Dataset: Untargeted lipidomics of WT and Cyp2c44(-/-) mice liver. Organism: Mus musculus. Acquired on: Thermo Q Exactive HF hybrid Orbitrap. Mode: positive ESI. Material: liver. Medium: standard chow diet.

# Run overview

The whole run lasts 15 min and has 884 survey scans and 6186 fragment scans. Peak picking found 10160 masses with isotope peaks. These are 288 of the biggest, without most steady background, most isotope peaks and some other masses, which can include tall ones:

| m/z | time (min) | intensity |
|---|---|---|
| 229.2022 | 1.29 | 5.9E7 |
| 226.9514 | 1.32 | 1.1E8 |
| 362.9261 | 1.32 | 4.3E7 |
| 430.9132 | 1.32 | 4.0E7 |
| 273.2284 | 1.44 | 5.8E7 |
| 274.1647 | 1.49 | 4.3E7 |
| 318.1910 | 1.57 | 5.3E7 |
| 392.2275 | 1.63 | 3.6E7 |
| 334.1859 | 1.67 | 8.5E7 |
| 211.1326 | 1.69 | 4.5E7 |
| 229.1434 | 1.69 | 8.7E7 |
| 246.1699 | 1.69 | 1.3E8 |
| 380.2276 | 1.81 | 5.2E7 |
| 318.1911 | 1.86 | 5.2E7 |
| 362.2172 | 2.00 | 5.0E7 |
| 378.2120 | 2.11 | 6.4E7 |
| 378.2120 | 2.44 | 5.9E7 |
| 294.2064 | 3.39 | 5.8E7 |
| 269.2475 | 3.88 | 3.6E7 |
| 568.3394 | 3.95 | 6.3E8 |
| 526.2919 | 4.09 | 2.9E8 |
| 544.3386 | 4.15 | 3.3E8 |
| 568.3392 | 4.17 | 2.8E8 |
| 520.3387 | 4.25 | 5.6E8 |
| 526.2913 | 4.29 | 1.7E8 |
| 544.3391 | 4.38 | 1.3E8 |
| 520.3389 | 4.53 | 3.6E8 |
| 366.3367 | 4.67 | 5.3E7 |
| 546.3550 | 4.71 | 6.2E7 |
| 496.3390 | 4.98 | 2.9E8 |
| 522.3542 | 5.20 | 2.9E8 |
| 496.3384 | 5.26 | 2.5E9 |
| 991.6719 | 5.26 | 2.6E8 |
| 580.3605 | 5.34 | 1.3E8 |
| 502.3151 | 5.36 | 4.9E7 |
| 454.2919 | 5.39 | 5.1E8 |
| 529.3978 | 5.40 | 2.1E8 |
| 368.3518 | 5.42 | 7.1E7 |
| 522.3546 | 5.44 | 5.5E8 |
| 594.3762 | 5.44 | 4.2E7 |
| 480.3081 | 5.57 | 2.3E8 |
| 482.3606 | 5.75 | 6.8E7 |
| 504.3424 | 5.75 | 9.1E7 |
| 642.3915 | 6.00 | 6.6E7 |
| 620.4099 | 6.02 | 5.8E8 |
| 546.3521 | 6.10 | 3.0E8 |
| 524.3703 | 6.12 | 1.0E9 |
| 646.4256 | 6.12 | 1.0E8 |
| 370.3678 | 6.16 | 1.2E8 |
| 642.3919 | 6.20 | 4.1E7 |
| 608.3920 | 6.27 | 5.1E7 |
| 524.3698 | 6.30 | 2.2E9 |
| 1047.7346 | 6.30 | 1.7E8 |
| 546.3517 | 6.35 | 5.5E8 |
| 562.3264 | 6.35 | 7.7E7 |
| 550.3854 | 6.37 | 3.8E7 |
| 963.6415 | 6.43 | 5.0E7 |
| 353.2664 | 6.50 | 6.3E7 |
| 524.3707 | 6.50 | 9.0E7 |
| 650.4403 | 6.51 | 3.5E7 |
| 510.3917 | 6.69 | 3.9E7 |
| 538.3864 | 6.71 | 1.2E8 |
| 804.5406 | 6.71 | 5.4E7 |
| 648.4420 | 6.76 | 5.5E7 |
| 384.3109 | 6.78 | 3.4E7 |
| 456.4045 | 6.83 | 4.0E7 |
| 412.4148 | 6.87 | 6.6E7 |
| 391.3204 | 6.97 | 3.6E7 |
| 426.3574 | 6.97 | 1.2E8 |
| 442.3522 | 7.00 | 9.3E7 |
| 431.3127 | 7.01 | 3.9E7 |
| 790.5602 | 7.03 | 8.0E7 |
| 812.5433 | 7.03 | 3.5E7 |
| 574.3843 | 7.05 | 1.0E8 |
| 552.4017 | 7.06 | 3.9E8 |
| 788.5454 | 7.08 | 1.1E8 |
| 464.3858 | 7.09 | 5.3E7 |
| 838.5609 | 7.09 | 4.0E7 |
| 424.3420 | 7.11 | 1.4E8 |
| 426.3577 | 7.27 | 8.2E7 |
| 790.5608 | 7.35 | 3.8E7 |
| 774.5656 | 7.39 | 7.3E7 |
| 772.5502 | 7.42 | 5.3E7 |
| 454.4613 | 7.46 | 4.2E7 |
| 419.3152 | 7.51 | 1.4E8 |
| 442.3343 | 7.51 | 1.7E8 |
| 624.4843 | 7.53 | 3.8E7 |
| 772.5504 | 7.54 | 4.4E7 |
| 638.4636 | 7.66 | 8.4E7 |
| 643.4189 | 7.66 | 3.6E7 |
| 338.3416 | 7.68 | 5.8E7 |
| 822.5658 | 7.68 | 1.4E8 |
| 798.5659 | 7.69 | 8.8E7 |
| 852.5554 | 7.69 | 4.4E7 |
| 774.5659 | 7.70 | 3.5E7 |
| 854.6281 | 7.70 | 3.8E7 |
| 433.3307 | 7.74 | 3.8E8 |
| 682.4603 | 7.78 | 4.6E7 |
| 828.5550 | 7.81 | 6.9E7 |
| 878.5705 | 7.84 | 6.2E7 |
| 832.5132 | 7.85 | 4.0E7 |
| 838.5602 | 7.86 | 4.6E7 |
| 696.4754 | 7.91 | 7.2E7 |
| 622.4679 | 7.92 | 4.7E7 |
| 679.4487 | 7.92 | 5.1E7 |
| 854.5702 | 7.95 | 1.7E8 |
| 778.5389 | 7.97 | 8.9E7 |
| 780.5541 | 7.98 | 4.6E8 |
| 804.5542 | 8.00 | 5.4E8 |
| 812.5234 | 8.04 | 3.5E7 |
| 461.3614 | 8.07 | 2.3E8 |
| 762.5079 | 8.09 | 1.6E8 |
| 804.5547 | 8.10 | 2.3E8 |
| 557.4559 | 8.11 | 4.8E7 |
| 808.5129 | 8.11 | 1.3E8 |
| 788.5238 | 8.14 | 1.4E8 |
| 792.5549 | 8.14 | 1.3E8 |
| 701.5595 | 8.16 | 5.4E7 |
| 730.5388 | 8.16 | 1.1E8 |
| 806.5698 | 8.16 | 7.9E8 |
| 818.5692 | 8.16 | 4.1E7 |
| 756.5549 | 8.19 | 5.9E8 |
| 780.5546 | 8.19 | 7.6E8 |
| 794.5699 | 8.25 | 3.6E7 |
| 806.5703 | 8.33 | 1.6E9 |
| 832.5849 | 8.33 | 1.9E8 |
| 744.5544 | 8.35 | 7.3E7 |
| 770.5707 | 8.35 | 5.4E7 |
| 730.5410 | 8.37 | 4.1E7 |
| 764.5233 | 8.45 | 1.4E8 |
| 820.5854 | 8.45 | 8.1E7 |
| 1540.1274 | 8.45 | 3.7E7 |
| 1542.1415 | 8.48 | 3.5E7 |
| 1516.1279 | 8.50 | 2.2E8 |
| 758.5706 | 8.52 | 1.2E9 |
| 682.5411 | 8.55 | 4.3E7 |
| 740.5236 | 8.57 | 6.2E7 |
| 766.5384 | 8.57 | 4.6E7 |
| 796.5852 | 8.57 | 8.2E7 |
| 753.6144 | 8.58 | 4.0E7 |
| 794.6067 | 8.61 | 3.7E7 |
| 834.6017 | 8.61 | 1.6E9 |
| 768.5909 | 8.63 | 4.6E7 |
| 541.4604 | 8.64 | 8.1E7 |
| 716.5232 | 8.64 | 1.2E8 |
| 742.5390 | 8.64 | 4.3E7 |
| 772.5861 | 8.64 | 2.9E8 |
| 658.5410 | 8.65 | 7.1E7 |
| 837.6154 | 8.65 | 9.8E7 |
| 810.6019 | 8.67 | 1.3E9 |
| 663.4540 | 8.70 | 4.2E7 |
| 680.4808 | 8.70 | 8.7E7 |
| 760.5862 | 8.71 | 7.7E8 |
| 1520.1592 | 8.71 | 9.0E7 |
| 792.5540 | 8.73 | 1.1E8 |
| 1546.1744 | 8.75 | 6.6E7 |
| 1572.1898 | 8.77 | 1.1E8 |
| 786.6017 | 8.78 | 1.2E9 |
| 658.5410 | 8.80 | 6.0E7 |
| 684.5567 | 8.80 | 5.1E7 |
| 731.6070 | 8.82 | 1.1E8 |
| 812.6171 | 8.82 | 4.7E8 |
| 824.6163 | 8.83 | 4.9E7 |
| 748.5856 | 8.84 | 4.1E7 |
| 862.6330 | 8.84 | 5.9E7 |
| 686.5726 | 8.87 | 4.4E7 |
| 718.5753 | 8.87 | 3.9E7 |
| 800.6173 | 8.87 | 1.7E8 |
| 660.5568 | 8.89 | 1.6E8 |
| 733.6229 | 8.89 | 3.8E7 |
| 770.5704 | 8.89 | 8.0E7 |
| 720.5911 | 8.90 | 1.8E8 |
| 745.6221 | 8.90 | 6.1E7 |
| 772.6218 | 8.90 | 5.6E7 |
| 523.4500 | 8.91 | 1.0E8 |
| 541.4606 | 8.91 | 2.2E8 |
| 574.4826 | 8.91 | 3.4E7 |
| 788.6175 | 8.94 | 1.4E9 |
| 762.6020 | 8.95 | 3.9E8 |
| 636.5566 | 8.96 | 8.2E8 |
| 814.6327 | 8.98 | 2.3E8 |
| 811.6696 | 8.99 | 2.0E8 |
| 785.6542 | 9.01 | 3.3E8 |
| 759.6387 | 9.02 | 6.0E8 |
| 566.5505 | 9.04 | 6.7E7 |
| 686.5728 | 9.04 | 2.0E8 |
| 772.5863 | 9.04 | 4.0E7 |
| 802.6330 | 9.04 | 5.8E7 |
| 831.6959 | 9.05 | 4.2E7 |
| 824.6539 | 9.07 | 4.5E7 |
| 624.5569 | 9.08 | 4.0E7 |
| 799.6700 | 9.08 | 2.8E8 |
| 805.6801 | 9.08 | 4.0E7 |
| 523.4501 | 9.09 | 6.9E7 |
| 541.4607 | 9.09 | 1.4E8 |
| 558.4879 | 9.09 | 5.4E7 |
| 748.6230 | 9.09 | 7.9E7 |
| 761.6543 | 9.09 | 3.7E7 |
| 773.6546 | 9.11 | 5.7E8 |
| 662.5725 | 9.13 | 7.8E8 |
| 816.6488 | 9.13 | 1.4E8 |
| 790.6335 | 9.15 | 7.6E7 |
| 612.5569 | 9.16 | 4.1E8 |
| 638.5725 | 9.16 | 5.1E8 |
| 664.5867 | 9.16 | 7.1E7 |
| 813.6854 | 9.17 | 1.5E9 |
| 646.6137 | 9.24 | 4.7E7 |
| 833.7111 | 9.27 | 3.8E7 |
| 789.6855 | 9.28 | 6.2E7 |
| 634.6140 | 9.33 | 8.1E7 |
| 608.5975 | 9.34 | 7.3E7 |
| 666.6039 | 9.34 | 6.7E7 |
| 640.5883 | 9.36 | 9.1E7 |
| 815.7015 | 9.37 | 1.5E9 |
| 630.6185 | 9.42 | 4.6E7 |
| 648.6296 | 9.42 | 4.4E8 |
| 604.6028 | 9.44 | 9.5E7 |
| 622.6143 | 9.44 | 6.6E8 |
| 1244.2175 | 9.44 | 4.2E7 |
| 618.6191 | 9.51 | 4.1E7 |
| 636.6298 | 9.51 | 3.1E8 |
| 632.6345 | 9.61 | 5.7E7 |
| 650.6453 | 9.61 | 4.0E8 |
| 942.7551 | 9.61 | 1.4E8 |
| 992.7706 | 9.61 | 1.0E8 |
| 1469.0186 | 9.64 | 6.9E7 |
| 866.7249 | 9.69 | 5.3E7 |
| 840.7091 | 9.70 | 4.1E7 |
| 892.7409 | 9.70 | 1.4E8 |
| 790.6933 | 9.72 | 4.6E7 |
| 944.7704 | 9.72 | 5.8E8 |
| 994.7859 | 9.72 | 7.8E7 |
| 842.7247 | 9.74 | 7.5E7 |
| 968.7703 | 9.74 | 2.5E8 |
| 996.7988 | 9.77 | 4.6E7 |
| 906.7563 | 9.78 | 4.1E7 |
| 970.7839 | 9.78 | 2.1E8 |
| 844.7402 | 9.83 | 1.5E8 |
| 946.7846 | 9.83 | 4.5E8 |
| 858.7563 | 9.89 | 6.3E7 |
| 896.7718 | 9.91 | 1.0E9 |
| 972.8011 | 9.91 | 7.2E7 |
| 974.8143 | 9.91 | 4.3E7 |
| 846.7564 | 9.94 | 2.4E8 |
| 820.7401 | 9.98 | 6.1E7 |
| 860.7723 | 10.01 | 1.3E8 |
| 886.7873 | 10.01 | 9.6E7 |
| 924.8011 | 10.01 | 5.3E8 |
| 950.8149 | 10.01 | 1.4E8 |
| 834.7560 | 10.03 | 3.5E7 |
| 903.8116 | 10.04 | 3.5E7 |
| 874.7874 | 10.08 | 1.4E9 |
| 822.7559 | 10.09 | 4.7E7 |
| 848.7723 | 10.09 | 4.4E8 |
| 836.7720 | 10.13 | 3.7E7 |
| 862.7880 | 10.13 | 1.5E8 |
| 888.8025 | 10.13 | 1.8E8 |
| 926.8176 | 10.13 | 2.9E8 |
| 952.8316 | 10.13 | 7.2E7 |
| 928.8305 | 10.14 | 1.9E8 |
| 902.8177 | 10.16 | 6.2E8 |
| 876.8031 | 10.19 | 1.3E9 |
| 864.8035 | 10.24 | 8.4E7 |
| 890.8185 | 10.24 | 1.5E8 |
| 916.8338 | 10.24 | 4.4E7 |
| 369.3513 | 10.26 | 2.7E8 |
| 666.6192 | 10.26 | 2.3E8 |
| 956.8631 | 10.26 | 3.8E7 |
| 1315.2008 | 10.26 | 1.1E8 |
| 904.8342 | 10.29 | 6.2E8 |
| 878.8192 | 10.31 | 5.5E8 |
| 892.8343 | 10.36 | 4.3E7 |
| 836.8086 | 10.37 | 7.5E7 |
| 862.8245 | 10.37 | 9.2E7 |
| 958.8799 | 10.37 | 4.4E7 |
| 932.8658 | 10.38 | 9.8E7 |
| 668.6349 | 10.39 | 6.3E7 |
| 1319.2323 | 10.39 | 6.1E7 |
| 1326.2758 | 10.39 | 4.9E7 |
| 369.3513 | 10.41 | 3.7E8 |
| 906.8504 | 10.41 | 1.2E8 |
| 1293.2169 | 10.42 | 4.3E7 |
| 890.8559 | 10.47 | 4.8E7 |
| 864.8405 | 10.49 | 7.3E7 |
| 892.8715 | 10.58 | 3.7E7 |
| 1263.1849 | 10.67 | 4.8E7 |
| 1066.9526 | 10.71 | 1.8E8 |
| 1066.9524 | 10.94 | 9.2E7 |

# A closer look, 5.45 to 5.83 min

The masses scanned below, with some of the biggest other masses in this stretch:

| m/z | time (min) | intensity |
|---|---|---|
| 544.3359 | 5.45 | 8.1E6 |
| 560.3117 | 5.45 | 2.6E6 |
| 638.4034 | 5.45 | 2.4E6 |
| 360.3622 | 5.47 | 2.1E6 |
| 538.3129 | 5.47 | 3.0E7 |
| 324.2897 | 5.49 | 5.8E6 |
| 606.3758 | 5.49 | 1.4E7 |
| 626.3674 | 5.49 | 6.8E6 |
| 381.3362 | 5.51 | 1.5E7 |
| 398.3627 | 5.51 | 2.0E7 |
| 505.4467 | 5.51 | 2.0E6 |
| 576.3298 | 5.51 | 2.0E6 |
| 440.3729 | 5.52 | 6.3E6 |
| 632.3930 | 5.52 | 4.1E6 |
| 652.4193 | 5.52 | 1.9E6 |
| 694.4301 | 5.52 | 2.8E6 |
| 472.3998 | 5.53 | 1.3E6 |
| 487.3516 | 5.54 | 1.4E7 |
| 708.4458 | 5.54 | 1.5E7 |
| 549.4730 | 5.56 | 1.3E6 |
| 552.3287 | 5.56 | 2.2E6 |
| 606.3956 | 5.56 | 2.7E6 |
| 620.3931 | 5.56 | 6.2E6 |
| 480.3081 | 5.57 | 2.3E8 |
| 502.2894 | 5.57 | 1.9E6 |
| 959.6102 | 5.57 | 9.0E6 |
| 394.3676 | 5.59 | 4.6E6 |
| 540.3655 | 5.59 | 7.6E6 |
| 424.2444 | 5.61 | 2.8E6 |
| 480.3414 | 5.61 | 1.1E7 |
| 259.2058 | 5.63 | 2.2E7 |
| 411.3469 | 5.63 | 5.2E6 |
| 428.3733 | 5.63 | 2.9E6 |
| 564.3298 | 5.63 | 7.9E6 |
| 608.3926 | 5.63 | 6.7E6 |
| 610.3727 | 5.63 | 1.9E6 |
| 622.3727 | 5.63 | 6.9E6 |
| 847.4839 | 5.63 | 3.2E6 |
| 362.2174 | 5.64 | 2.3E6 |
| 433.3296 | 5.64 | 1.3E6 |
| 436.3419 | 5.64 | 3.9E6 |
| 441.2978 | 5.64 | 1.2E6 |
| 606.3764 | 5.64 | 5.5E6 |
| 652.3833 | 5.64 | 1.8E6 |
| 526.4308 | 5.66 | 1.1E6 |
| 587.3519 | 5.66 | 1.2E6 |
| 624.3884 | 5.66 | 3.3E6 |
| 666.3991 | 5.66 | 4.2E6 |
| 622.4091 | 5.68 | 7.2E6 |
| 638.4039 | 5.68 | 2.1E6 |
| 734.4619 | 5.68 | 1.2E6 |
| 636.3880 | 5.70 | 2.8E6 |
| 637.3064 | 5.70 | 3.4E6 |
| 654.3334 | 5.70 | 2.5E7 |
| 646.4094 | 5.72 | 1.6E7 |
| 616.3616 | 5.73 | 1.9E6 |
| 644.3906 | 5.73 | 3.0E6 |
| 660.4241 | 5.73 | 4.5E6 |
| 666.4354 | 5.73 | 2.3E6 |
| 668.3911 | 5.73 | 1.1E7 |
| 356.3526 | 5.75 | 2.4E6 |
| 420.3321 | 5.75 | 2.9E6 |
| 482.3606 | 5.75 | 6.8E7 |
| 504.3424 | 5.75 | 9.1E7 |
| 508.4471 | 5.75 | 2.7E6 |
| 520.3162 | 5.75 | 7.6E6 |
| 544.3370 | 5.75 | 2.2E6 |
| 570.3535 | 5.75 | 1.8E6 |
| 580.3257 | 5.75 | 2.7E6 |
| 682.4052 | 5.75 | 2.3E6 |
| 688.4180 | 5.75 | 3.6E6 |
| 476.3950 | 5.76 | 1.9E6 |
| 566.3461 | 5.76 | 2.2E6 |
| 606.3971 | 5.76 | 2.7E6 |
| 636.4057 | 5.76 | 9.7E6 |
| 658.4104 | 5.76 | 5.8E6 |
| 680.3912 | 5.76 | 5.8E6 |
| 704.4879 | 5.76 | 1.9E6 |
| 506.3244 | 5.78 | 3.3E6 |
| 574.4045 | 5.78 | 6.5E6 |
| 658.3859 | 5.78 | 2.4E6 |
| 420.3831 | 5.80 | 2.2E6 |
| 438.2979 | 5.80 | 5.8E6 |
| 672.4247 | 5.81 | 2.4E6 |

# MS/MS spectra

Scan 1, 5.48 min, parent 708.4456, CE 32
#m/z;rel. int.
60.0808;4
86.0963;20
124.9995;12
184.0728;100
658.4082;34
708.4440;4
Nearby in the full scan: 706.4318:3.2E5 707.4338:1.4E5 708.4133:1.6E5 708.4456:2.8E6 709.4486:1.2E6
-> Ion formula probably C35H67NO11P+.
Peaks: m/z 708.4440 precursor | m/z 658.4082 C34H61NO9P+ | m/z 184.0728 C5H15NO4P+ | m/z 124.9995 C2H6O4P+ | m/z 86.0963 C5H12N+ | m/z 60.0808 C3H10N+

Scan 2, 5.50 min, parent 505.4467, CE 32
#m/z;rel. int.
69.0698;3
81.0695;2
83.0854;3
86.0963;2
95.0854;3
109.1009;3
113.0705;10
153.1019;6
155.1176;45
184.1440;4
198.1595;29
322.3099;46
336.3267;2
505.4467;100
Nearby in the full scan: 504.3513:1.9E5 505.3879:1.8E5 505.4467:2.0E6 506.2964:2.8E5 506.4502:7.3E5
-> Formula candidates: C30H57N4O2+, score 0.27. Fragments with one fitting formula: 113.0705 C5H9N2O+, 109.1009 C8H13+, 95.0854 C7H11+, 86.0963 C5H12N+, 83.0854 C6H11+, 69.0698 C5H9+.

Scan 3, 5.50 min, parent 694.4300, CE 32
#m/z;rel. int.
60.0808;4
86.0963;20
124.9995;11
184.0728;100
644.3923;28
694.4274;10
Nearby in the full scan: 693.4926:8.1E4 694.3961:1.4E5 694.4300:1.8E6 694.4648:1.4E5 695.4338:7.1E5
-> Formula candidates: C34H65NO11P+, score 0.40. Fragments with one fitting formula: 86.0963 C5H12N+.

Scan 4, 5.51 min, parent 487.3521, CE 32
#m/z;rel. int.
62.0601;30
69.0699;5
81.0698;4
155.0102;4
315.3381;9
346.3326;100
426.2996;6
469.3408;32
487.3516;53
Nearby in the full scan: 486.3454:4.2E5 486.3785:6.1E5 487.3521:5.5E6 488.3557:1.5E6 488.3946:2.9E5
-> Mass differences fit H2O to 469.3408, C2H8NO4P to 346.3326. Fragments with one fitting formula: 62.0601 C2H8NO+.

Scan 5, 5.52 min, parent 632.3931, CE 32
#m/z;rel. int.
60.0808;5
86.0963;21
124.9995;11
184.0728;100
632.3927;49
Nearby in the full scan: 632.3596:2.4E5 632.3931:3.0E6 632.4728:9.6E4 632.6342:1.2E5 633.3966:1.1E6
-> The ion is C32H59NO9P+. Estimated probability 0.96. Class: Glycerophospholipids.
Structure candidates for C32H59NO9P [M+H]+, most likely first: CCCCCCCCCCCCCCCC(=O)OCC(COP(=O)(O)OCC[N+](C)(C)C)OC(=O)CCCc1ccco1 21% | other 79%
Peaks: m/z 632.3927 precursor | m/z 184.0728 C5H15NO4P+ | m/z 124.9995 C2H6O4P+ | m/z 86.0963 C5H12N+ | m/z 60.0808 C3H10N+

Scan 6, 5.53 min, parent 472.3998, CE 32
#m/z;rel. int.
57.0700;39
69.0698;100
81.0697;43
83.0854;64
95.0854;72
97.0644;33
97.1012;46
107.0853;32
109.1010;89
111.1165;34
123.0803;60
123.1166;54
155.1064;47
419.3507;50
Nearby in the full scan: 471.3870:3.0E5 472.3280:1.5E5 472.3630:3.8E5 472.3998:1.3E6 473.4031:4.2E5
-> Ion formula probably C27H54NO5+. This spectrum alone may not be enough to confirm it. Estimated probability 0.65.
Peaks: m/z 419.3507 C27H47O3+ | m/z 155.1064 C9H15O2+ | m/z 111.1165 C8H15+ | m/z 109.1010 C8H13+ | m/z 107.0853 C8H11+ | m/z 97.1012 C7H13+ | m/z 97.0644 C6H9O+ | m/z 95.0854 C7H11+ | m/z 83.0854 C6H11+ | m/z 81.0697 C6H9+ | m/z 69.0698 C5H9+ | m/z 57.0700 C4H9+

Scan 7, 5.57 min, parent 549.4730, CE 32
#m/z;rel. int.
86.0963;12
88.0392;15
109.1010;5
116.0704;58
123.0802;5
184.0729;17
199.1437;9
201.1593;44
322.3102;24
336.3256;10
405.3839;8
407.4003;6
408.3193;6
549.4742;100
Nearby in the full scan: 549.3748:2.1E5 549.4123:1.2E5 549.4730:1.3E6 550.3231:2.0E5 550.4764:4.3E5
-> Formula candidates: C32H61N4O3+, score 0.18. Fragments with one fitting formula: 116.0704 C5H10NO2+, 109.1010 C8H13+, 88.0392 C3H6NO2+, 86.0963 C5H12N+.

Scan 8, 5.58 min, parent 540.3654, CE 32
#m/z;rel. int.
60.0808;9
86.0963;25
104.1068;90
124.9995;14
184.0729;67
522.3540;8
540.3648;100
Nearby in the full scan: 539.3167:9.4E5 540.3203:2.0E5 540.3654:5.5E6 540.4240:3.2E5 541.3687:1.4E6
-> C26H55NO8P+; most likely C26H54NO8P as [M+H]+. No structure assigned. Estimated probability 0.95. Class: Glycerophospholipids.
Peaks: m/z 540.3648 precursor | m/z 522.3540 C26H53NO7P+ | m/z 184.0729 C5H15NO4P+ | m/z 124.9995 C2H6O4P+ | m/z 104.1068 C5H14NO+ | m/z 86.0963 C5H12N+ | m/z 60.0808 C3H10N+

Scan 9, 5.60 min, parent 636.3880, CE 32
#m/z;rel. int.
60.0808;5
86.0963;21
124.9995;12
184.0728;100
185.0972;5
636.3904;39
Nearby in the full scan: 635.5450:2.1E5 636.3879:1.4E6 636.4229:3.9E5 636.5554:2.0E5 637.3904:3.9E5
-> Ion formula probably C31H59NO10P+.
Peaks: m/z 636.3904 precursor | m/z 184.0728 C5H15NO4P+ | m/z 124.9995 C2H6O4P+ | m/z 86.0963 C5H12N+ | m/z 60.0808 C3H10N+

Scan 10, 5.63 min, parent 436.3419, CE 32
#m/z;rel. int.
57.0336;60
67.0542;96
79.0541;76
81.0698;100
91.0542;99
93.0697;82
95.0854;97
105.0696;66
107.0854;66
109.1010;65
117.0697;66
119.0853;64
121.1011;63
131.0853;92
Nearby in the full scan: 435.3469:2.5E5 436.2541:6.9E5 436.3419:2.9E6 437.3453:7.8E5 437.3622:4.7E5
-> A weak lead: CAR 17:0, C24H47NO4, [M+Na]+. Another ion of the same compound would help confirm this. Estimated probability 0.60.
Peaks: m/z 131.0853 C10H11+ | m/z 119.0853 C9H11+ | m/z 117.0697 C9H9+ | m/z 109.1010 C8H13+ | m/z 107.0854 C8H11+ | m/z 105.0696 C8H9+ | m/z 95.0854 C7H11+ | m/z 93.0697 C7H9+ | m/z 91.0542 C7H7+ | m/z 81.0698 C6H9+ | m/z 79.0541 C6H7+ | m/z 67.0542 C5H7+ | m/z 57.0336 C3H5O+

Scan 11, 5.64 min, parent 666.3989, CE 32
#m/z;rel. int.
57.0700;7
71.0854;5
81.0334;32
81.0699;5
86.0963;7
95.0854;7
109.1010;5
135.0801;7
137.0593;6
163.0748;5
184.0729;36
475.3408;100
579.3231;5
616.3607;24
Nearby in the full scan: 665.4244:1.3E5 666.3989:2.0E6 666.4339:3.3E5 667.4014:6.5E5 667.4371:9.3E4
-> Fragments with one fitting formula: 109.1010 C8H13+, 95.0854 C7H11+, 86.0963 C5H12N+, 81.0699 C6H9+, 71.0854 C5H11+, 57.0700 C4H9+.

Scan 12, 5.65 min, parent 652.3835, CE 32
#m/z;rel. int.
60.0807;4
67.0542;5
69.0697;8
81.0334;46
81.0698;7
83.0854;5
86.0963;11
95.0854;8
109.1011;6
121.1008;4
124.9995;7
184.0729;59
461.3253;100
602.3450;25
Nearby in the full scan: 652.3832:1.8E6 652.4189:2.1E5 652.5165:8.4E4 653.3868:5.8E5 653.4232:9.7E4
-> A weak lead: PS 25:1;O, C31H58NO11P, [M+H]+. This spectrum alone may not be enough to confirm it. Estimated probability 0.50.
Peaks: m/z 602.3450 C30H53NO9P+ | m/z 461.3253 C28H45O5+ | m/z 184.0729 C5H15NO4P+ | m/z 124.9995 C2H6O4P+ | m/z 109.1011 C8H13+ | m/z 95.0854 C7H11+ | m/z 86.0963 C5H12N+ | m/z 83.0854 C6H11+ | m/z 81.0698 C6H9+ | m/z 81.0334 C5H5O+ | m/z 69.0697 C5H9+ | m/z 67.0542 C5H7+ | m/z 60.0807 C3H10N+

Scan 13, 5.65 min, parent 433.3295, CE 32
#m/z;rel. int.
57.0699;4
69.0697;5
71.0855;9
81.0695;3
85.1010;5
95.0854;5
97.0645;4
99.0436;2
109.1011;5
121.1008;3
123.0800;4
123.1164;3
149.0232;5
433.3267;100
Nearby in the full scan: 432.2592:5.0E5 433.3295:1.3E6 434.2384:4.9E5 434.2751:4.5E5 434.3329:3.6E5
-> C25H46NaO4+; most likely C25H46O4 as [M+Na]+. No structure assigned. Another ion of the same compound would help confirm this. Estimated probability 0.79.
Peaks: m/z 433.3267 precursor | m/z 109.1011 C8H13+ | m/z 99.0436 C5H7O2+ | m/z 97.0645 C6H9O+ | m/z 95.0854 C7H11+ | m/z 85.1010 C6H13+ | m/z 81.0695 C6H9+ | m/z 71.0855 C5H11+ | m/z 69.0697 C5H9+ | m/z 57.0699 C4H9+

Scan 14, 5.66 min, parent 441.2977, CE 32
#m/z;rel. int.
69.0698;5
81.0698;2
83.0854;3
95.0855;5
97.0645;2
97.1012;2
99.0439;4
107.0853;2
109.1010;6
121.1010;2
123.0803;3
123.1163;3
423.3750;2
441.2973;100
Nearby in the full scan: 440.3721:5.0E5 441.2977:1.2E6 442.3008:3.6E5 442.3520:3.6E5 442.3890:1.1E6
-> A weak lead: MG 23:5, C26H42O4, [M+Na]+. Another ion of the same compound would help confirm this. Estimated probability 0.59.
Peaks: m/z 441.2973 precursor | m/z 109.1010 C8H13+ | m/z 107.0853 C8H11+ | m/z 99.0439 C5H7O2+ | m/z 97.1012 C7H13+ | m/z 97.0645 C6H9O+ | m/z 95.0855 C7H11+ | m/z 83.0854 C6H11+ | m/z 81.0698 C6H9+ | m/z 69.0698 C5H9+

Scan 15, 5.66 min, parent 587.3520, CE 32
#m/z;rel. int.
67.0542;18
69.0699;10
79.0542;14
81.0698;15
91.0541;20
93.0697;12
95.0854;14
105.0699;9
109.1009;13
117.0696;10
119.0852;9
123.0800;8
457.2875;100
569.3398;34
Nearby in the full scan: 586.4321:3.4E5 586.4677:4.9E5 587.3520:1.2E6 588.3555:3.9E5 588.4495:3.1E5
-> Formula candidates: C29H51N2O10+, score 0.50; C33H51N2O5S+, score 0.39. The first would be C29H50N2O10 as [M+H]+. If C29H51N2O10+: assigned product ions: 569.3398 C29H49N2O9+, 119.0852 C9H11+, 117.0696 C9H9+, 109.1009 C8H13+, 105.0699 C8H9+, 95.0854 C7H11+, 93.0697 C7H9+, 91.0541 C7H7+, 81.0698 C6H9+, 79.0542 C6H7+, 69.0699 C5H9+, 67.0542 C5H7+. Mass differences fit H2O to 569.3398.

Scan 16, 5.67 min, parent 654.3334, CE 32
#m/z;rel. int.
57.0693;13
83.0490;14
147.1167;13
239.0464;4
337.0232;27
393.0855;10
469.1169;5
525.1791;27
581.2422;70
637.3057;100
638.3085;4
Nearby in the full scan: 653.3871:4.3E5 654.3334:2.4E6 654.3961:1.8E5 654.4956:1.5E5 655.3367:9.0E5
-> [M+NH4]+ of C33H50O8P2; best candidate, uncertain: CC(C)(C)c1ccc(OP2(=O)OCC3(CO2)COP(=O)(Oc2ccc(C(C)(C)C)cc2C(C)(C)C)OC3)c(C(C)(C)C)c1. Estimated probability 0.65. Class: Organic phosphoric acids and derivatives.
Structure candidates for C33H50O8P2 [M+NH4]+, most likely first: CC(C)(C)c1ccc(OP2(=O)OCC3(CO2)COP(=O)(Oc2ccc(C(C)(C)C)cc2C(C)(C)C)OC3)c(C(C)(C)C)c1 65% | other 35%
Peaks: m/z 637.3057 C33H51O8P2+ | m/z 581.2422 C29H43O8P2+ | m/z 525.1791 C25H35O8P2+ | m/z 469.1169 C21H27O8P2+ | m/z 393.0855 C15H23O8P2+ | m/z 337.0232 C11H15O8P2+ | m/z 239.0464 C11H12O4P+ | m/z 147.1167 C11H15+ | m/z 83.0490 C5H7O+ | m/z 57.0693 C4H9+

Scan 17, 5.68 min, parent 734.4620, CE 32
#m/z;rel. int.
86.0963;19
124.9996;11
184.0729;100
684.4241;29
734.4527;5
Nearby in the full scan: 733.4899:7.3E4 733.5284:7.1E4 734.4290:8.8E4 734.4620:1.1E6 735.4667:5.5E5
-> Ion formula probably C37H69NO11P+. Estimated probability 0.58.
Peaks: m/z 734.4527 precursor | m/z 684.4241 C36H63NO9P+ | m/z 184.0729 C5H15NO4P+ | m/z 124.9996 C2H6O4P+ | m/z 86.0963 C5H12N+

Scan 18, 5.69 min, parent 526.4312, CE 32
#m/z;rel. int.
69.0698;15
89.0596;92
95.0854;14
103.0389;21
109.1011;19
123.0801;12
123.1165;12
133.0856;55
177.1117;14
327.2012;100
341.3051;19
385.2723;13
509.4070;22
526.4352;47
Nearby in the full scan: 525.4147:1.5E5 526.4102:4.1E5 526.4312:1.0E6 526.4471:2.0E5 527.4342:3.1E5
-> Ion formula probably C27H60NO8+. This spectrum alone may not be enough to confirm it. Estimated probability 0.75.
Peaks: m/z 526.4352 precursor | m/z 509.4070 C27H57O8+ | m/z 327.2012 C14H31O8+ | m/z 109.1011 C8H13+ | m/z 103.0389 C4H7O3+ | m/z 95.0854 C7H11+ | m/z 69.0698 C5H9+

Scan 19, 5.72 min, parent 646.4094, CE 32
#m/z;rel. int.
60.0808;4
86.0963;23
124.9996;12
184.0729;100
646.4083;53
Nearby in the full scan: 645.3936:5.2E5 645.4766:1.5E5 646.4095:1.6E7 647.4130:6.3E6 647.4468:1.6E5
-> Ion formula probably C33H61NO9P+.
Peaks: m/z 646.4083 precursor | m/z 184.0729 C5H15NO4P+ | m/z 124.9996 C2H6O4P+ | m/z 86.0963 C5H12N+ | m/z 60.0808 C3H10N+

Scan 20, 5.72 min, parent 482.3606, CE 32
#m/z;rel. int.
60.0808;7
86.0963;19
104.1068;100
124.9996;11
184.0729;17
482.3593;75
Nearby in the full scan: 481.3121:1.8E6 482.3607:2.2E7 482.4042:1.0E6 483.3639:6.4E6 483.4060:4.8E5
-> LPC O-16:0, C24H52NO6P, [M+H]+ (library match). (ether lysophosphatidylcholine).
Peaks: m/z 482.3593 precursor | m/z 184.0729 C5H15NO4P+ | m/z 124.9996 C2H6O4P+ | m/z 104.1068 C5H14NO+ | m/z 86.0963 C5H12N+ | m/z 60.0808 C3H10N+

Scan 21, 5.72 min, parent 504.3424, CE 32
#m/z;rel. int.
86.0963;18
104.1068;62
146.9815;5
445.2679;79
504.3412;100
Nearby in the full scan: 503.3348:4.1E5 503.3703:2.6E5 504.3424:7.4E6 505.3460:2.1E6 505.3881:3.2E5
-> Comes out with scan 20, and the two masses fit one molecule, C24H52NO6P, as [M+H]+ there and [M+Na]+ here. A weak lead: LPC O-16:0, C24H52NO6P, [M+Na]+. Estimated probability 0.64.
Peaks: m/z 504.3412 precursor | m/z 445.2679 C21H43NaO6P+ | m/z 146.9815 C2H5NaO4P+ | m/z 104.1068 C5H14NO+ | m/z 86.0963 C5H12N+

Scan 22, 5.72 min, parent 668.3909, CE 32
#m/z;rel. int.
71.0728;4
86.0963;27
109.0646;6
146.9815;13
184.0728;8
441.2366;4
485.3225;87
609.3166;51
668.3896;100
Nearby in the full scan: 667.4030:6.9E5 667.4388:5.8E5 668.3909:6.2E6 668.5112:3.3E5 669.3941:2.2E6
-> Ion formula probably C33H60NNaO9P+.
Peaks: m/z 668.3896 precursor | m/z 609.3166 C30H51NaO9P+ | m/z 146.9815 C2H5NaO4P+ | m/z 109.0646 C7H9O+ | m/z 86.0963 C5H12N+

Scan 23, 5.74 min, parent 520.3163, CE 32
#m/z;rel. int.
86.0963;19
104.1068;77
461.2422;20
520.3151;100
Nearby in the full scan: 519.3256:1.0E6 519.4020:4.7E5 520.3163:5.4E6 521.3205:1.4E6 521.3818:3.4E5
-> Elutes with scan 20, and together they fit one molecule, C24H52NO6P, as [M+H]+ there and [M+K]+ here. A weak lead: LPC O-16:0, C24H52NO6P, [M+K]+. Another ion of the same compound would help confirm this. Estimated probability 0.61.
Peaks: m/z 520.3151 precursor | m/z 461.2422 C21H43KO6P+ | m/z 104.1068 C5H14NO+ | m/z 86.0963 C5H12N+

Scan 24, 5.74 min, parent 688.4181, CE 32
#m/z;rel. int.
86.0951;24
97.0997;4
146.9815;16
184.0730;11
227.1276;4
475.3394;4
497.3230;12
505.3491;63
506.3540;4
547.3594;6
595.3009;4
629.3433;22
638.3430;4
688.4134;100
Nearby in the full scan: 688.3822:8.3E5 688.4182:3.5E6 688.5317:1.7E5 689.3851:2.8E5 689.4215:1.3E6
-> Probably PC 25:1;O2, C33H64NO10P, as [M+Na]+. Estimated probability 0.85.
Peaks: m/z 688.4134 precursor | m/z 629.3433 C30H55NaO10P+ | m/z 475.3394 C27H48NaO5+ | m/z 227.1276 C12H19O4+ | m/z 146.9815 C2H5NaO4P+

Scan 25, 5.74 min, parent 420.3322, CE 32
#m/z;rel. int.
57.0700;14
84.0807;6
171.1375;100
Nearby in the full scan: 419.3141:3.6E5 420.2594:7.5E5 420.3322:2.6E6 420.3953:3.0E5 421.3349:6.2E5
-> [M+NH4]+ of C22H42O6, probably Triethylene glycol bis(2-ethylhexanoate), CCCCC(CC)C(=O)OCCOCCOCCOC(=O)C(CC)CCCC. Estimated probability 0.85.
Structure candidates for C22H42O6 [M+NH4]+, most likely first: Triethylene glycol bis(2-ethylhexanoate), CCCCC(CC)C(=O)OCCOCCOCCOC(=O)C(CC)CCCC 85% | other 15%
Peaks: m/z 171.1375 C10H19O2+ | m/z 57.0700 C4H9+

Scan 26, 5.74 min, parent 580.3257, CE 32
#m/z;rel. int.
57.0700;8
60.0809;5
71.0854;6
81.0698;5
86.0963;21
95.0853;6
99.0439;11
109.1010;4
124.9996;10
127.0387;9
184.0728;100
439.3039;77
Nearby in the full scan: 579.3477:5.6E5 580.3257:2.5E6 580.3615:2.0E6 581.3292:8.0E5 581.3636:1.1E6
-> Ion formula probably C27H51NO10P+. Estimated probability 0.89. Class: Glycerophospholipids.
Peaks: m/z 439.3039 C25H43O6+ | m/z 184.0728 C5H15NO4P+ | m/z 127.0387 C6H7O3+ | m/z 124.9996 C2H6O4P+ | m/z 109.1010 C8H13+ | m/z 99.0439 C5H7O2+ | m/z 95.0853 C7H11+ | m/z 86.0963 C5H12N+ | m/z 81.0698 C6H9+ | m/z 71.0854 C5H11+ | m/z 60.0809 C3H10N+ | m/z 57.0700 C4H9+

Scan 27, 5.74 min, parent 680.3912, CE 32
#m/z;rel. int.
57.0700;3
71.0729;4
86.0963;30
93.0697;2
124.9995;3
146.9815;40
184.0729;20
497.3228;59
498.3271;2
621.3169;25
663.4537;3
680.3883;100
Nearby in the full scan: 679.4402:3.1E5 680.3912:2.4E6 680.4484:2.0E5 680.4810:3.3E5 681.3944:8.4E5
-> A weak lead: PC 26:4;O, C34H60NO9P, [M+Na]+. Estimated probability 0.54.
Peaks: m/z 680.3883 precursor | m/z 621.3169 C31H51NaO9P+ | m/z 146.9815 C2H5NaO4P+ | m/z 93.0697 C7H9+ | m/z 86.0963 C5H12N+ | m/z 57.0700 C4H9+

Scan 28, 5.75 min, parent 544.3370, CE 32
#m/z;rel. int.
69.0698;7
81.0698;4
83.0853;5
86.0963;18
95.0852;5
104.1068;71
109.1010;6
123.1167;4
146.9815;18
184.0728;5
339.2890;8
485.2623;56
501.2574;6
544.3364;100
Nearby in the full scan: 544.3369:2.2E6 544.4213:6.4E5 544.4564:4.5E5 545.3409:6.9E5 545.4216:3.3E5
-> Tentative: LPC 18:1 (C26H52NO7P, [M+Na]+). The chain is known only by its carbons and double bonds. (lysophosphatidylcholine).
Peaks: m/z 544.3364 precursor | m/z 485.2623 C23H43NaO7P+ | m/z 339.2890 C21H39O3+ | m/z 146.9815 C2H5NaO4P+ | m/z 109.1010 C8H13+ | m/z 104.1068 C5H14NO+ | m/z 95.0852 C7H11+ | m/z 86.0963 C5H12N+ | m/z 83.0853 C6H11+ | m/z 81.0698 C6H9+

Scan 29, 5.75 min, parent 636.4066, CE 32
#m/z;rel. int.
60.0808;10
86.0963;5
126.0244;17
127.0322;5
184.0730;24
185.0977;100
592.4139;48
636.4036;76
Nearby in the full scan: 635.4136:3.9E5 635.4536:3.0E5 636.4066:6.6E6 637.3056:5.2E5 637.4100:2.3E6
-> Mass differences fit CO2 to 592.4139. Fragments with one fitting formula: 86.0963 C5H12N+, 60.0808 C3H10N+.

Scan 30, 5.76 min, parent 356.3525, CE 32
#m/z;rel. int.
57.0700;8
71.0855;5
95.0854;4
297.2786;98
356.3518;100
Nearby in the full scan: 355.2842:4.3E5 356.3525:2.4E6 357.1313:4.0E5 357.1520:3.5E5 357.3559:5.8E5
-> C22H46NO2+; most likely C22H46NO2 as [M]+. No structure assigned. Estimated probability 0.88.
Structure candidates for C22H46NO2 [M]+, most likely first: 2-heptadecanoyloxyethyl(trimethyl)azanium, CCCCCCCCCCCCCCCCC(=O)OCC[N+](C)(C)C 44% | other 56%
Peaks: m/z 356.3518 precursor | m/z 297.2786 C19H37O2+ | m/z 95.0854 C7H11+ | m/z 71.0855 C5H11+ | m/z 57.0700 C4H9+

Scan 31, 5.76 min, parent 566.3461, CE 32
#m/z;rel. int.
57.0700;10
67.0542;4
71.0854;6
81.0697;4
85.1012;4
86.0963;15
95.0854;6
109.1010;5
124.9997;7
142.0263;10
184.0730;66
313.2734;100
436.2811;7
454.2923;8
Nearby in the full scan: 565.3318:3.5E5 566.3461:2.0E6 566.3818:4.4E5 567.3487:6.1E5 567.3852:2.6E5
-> A weak lead: PE 22:1;O, C27H52NO9P, [M+H]+. Estimated probability 0.78.
Peaks: m/z 454.2923 C21H45NO7P+ | m/z 436.2811 C21H43NO6P+ | m/z 313.2734 C19H37O3+ | m/z 184.0730 C5H15NO4P+ | m/z 142.0263 C2H9NO4P+ | m/z 124.9997 C2H6O4P+ | m/z 109.1010 C8H13+ | m/z 95.0854 C7H11+ | m/z 86.0963 C5H12N+ | m/z 85.1012 C6H13+ | m/z 81.0697 C6H9+ | m/z 71.0854 C5H11+ | m/z 67.0542 C5H7+ | m/z 57.0700 C4H9+

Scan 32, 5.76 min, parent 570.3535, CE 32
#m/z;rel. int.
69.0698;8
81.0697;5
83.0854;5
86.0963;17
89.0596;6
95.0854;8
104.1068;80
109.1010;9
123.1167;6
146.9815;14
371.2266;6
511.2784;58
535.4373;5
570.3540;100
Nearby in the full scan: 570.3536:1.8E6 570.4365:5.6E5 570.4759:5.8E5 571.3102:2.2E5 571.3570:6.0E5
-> C28H54NNaO7P+; most likely C28H54NO7P as [M+Na]+. No structure assigned. Estimated probability 0.92. Class: Glycerophospholipids.
Peaks: m/z 570.3540 precursor | m/z 511.2784 C25H45NaO7P+ | m/z 146.9815 C2H5NaO4P+ | m/z 109.1010 C8H13+ | m/z 104.1068 C5H14NO+ | m/z 95.0854 C7H11+ | m/z 86.0963 C5H12N+ | m/z 83.0854 C6H11+ | m/z 81.0697 C6H9+ | m/z 69.0698 C5H9+

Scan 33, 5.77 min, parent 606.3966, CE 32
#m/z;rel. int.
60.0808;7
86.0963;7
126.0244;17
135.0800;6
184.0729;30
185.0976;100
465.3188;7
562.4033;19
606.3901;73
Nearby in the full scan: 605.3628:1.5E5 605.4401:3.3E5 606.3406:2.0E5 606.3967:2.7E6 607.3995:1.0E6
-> Mass differences fit CO2 to 562.4033. Fragments with one fitting formula: 86.0963 C5H12N+, 60.0808 C3H10N+.

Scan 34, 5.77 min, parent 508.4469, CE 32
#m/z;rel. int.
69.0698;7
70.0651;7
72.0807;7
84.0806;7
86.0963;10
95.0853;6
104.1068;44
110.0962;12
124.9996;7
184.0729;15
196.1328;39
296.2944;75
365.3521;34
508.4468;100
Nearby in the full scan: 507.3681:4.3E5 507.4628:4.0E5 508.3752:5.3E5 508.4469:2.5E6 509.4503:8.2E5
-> Formula candidates: C30H58N3O3+, score 0.09. Fragments with one fitting formula: 110.0962 C7H12N+, 104.1068 C5H14NO+, 95.0853 C7H11+, 86.0963 C5H12N+, 84.0806 C5H10N+, 72.0807 C4H10N+, 70.0651 C4H8N+, 69.0698 C5H9+. Commonly read as 104.1068 (choline), though other structures fit.

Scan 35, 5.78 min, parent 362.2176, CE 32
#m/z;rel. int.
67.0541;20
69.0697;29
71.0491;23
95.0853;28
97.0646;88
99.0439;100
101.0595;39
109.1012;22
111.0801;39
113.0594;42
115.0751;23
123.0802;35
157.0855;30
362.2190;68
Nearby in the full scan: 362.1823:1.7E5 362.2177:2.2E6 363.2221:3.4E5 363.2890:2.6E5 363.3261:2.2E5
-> The ion is C17H32NO7+. This scan alone may not settle the call. Estimated probability 0.95.
Peaks: m/z 362.2190 precursor | m/z 157.0855 C8H13O3+ | m/z 115.0751 C6H11O2+ | m/z 113.0594 C6H9O2+ | m/z 111.0801 C7H11O+ | m/z 109.1012 C8H13+ | m/z 101.0595 C5H9O2+ | m/z 99.0439 C5H7O2+ | m/z 97.0646 C6H9O+ | m/z 95.0853 C7H11+ | m/z 71.0491 C4H7O+ | m/z 69.0697 C5H9+ | m/z 67.0541 C5H7+

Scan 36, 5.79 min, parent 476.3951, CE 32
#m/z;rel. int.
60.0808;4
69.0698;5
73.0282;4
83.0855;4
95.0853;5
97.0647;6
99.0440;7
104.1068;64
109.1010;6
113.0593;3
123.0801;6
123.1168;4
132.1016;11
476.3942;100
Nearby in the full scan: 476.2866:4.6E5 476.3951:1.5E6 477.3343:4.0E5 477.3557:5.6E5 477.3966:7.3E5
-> Formula candidates: C26H54NO6+, score 0.79. If C26H54NO6+: assigned ions: 113.0593 C6H9O2+, 109.1010 C8H13+, 99.0440 C5H7O2+, 97.0647 C6H9O+, 95.0853 C7H11+, 83.0855 C6H11+, 73.0282 C3H5O2+, 69.0698 C5H9+.

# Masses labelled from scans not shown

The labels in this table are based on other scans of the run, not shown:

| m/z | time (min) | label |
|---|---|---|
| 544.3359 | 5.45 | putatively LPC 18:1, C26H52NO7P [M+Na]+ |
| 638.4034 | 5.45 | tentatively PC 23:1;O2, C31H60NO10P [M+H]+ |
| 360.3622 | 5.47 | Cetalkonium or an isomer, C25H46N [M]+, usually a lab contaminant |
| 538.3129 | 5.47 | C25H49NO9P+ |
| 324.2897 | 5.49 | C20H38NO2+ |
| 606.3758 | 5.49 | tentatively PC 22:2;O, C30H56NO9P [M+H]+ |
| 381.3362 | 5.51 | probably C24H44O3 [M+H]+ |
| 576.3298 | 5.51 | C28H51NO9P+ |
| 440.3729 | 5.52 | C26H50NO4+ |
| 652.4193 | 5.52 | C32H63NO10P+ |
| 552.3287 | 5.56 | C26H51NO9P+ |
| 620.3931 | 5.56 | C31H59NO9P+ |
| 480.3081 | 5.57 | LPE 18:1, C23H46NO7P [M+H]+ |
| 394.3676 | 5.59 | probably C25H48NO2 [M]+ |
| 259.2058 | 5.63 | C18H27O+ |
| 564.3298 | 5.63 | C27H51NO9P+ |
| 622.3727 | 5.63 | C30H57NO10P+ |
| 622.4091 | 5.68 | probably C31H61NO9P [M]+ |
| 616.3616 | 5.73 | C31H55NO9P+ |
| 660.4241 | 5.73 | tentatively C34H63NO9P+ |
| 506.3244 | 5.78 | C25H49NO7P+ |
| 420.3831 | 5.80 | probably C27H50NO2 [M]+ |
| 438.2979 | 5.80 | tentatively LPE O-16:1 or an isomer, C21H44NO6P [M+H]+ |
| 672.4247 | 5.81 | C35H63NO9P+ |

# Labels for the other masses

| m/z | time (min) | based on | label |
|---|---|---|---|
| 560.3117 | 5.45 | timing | probably [M+K]+ of the molecule that gives 544.3359 (putatively LPC 18:1) |
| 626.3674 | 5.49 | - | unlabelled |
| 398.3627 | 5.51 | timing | probably [M+NH4]+ of the molecule that gives 381.3362 (C24H44O3) |
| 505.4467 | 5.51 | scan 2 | unlabelled |
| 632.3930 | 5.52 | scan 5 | C32H59NO9P+ |
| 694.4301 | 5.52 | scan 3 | unlabelled |
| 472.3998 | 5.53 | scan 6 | tentatively C27H54NO5+ |
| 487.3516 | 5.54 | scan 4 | unlabelled |
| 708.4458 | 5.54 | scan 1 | tentatively C35H67NO11P+ |
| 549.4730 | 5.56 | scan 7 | unlabelled |
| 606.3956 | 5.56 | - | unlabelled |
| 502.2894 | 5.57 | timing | probably [M+Na]+ of the molecule that gives 480.3081 (LPE 18:1) |
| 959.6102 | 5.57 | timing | probably [2M+H]+ of the molecule that gives 480.3081 (LPE 18:1) |
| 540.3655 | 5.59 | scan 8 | probably C26H54NO8P [M+H]+ |
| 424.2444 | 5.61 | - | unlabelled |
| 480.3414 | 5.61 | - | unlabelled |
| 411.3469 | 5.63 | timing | probably [M+H]+ of the molecule that gives 433.3296 (C25H46O4) |
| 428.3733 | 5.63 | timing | probably [M+NH4]+ of the molecule that gives 433.3296 (C25H46O4) |
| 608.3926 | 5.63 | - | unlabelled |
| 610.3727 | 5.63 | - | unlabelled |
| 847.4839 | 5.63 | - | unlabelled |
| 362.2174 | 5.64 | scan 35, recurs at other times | probably C17H32NO7+ (perhaps background, or a peak's tail) |
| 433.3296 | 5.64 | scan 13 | probably C25H46O4 [M+Na]+ |
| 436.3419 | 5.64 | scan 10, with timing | tentatively CAR 17:0, C24H47NO4 [M+Na]+, though it may just be [M+NH4]+ of the molecule that gives 441.2978 (tentatively MG 23:5) |
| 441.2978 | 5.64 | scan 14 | tentatively MG 23:5, C26H42O4 [M+Na]+ |
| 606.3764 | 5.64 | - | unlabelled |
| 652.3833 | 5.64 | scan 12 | tentatively PS 25:1;O, C31H58NO11P [M+H]+ |
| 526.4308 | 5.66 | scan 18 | tentatively C27H60NO8+ |
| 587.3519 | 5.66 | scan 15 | unlabelled |
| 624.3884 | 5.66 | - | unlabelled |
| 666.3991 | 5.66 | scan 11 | unlabelled |
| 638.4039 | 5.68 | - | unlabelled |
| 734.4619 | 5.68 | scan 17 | tentatively C37H69NO11P+ |
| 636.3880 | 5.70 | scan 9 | tentatively C31H59NO10P+ |
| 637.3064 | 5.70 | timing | probably [M+H]+ of the molecule that gives 654.3334 (C33H50O8P2), usually a lab contaminant |
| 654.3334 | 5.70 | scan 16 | tentatively CC(C)(C)c1ccc(OP2(=O)OCC3(CO2)COP(=O)(Oc2ccc(C(C)(C)C)cc2C(C)(C)C)OC3)c(C(C)(C)C)c1, C33H50O8P2 [M+NH4]+, usually a lab contaminant |
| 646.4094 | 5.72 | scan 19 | tentatively C33H61NO9P+ |
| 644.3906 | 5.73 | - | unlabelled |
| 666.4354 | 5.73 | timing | probably [M+H]+ of the molecule that gives 688.4180 (likely PC 25:1;O2) |
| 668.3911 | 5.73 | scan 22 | tentatively C33H60NNaO9P+ |
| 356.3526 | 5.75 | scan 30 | probably C22H46NO2 [M]+ |
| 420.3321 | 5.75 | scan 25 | likely Triethylene glycol bis(2-ethylhexanoate), C22H42O6 [M+NH4]+, usually a lab contaminant |
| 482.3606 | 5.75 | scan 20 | putatively LPC O-16:0, C24H52NO6P [M+H]+ |
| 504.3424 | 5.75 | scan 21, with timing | probably [M+Na]+ of the molecule that gives 482.3606 (putatively LPC O-16:0) |
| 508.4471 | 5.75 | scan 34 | unlabelled |
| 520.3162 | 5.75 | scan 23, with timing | probably [M+K]+ of the molecule that gives 482.3606 (putatively LPC O-16:0) |
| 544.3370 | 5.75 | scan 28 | tentatively LPC 18:1 or an isomer, C26H52NO7P [M+Na]+ |
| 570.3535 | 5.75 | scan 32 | probably C28H54NO7P [M+Na]+ |
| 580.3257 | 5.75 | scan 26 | tentatively C27H51NO10P+ |
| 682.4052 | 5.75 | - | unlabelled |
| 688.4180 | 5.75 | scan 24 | likely PC 25:1;O2, C33H64NO10P [M+Na]+ |
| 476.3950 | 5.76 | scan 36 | unlabelled |
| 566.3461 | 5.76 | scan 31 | tentatively PE 22:1;O, C27H52NO9P [M+H]+ |
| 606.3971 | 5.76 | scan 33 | unlabelled |
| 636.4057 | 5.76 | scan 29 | unlabelled |
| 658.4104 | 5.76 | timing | probably [M+H]+ of the molecule that gives 680.3912 (tentatively PC 26:4;O) |
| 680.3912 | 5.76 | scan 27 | tentatively PC 26:4;O, C34H60NO9P [M+Na]+ |
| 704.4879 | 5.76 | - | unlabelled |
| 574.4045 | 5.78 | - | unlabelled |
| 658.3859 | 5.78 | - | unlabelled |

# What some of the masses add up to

- At 5.45 min, 2 masses probably come from one molecule, putatively LPC 18:1 (C26H52NO7P): 544.3359 [M+Na]+ and 560.3117 [M+K]+.
- At 5.51 min, 2 masses probably come from one molecule, C24H44O3: 381.3362 [M+H]+ and 398.3627 [M+NH4]+.
- At 5.57 min, 3 masses probably come from one molecule, LPE 18:1 (C23H46NO7P): 480.3081 [M+H]+, 502.2894 [M+Na]+ and 959.6102 [2M+H]+.
- At 5.64 min, 3 masses probably come from one molecule, C25H46O4: 433.3296 [M+Na]+, 411.3469 [M+H]+ and 428.3733 [M+NH4]+.
- At 5.70 min, 2 masses probably come from one molecule, tentatively CC(C)(C)c1ccc(OP2(=O)OCC3(CO2)COP(=O)(Oc2ccc(C(C)(C)C)cc2C(C)(C)C)OC3)c(C(C)(C)C)c1 (C33H50O8P2), usually a lab contaminant: 654.3334 [M+NH4]+ and 637.3064 [M+H]+.
- At 5.75 min, 3 masses probably come from one molecule, putatively LPC O-16:0 (C24H52NO6P): 482.3606 [M+H]+, 504.3424 [M+Na]+ and 520.3162 [M+K]+.
- At 5.75 min, 2 masses probably come from one molecule, likely PC 25:1;O2 (C33H64NO10P): 688.4180 [M+Na]+ and 666.4354 [M+H]+.
- At 5.76 min, 2 masses probably come from one molecule, tentatively PC 26:4;O (C34H60NO9P): 680.3912 [M+Na]+ and 658.4104 [M+H]+.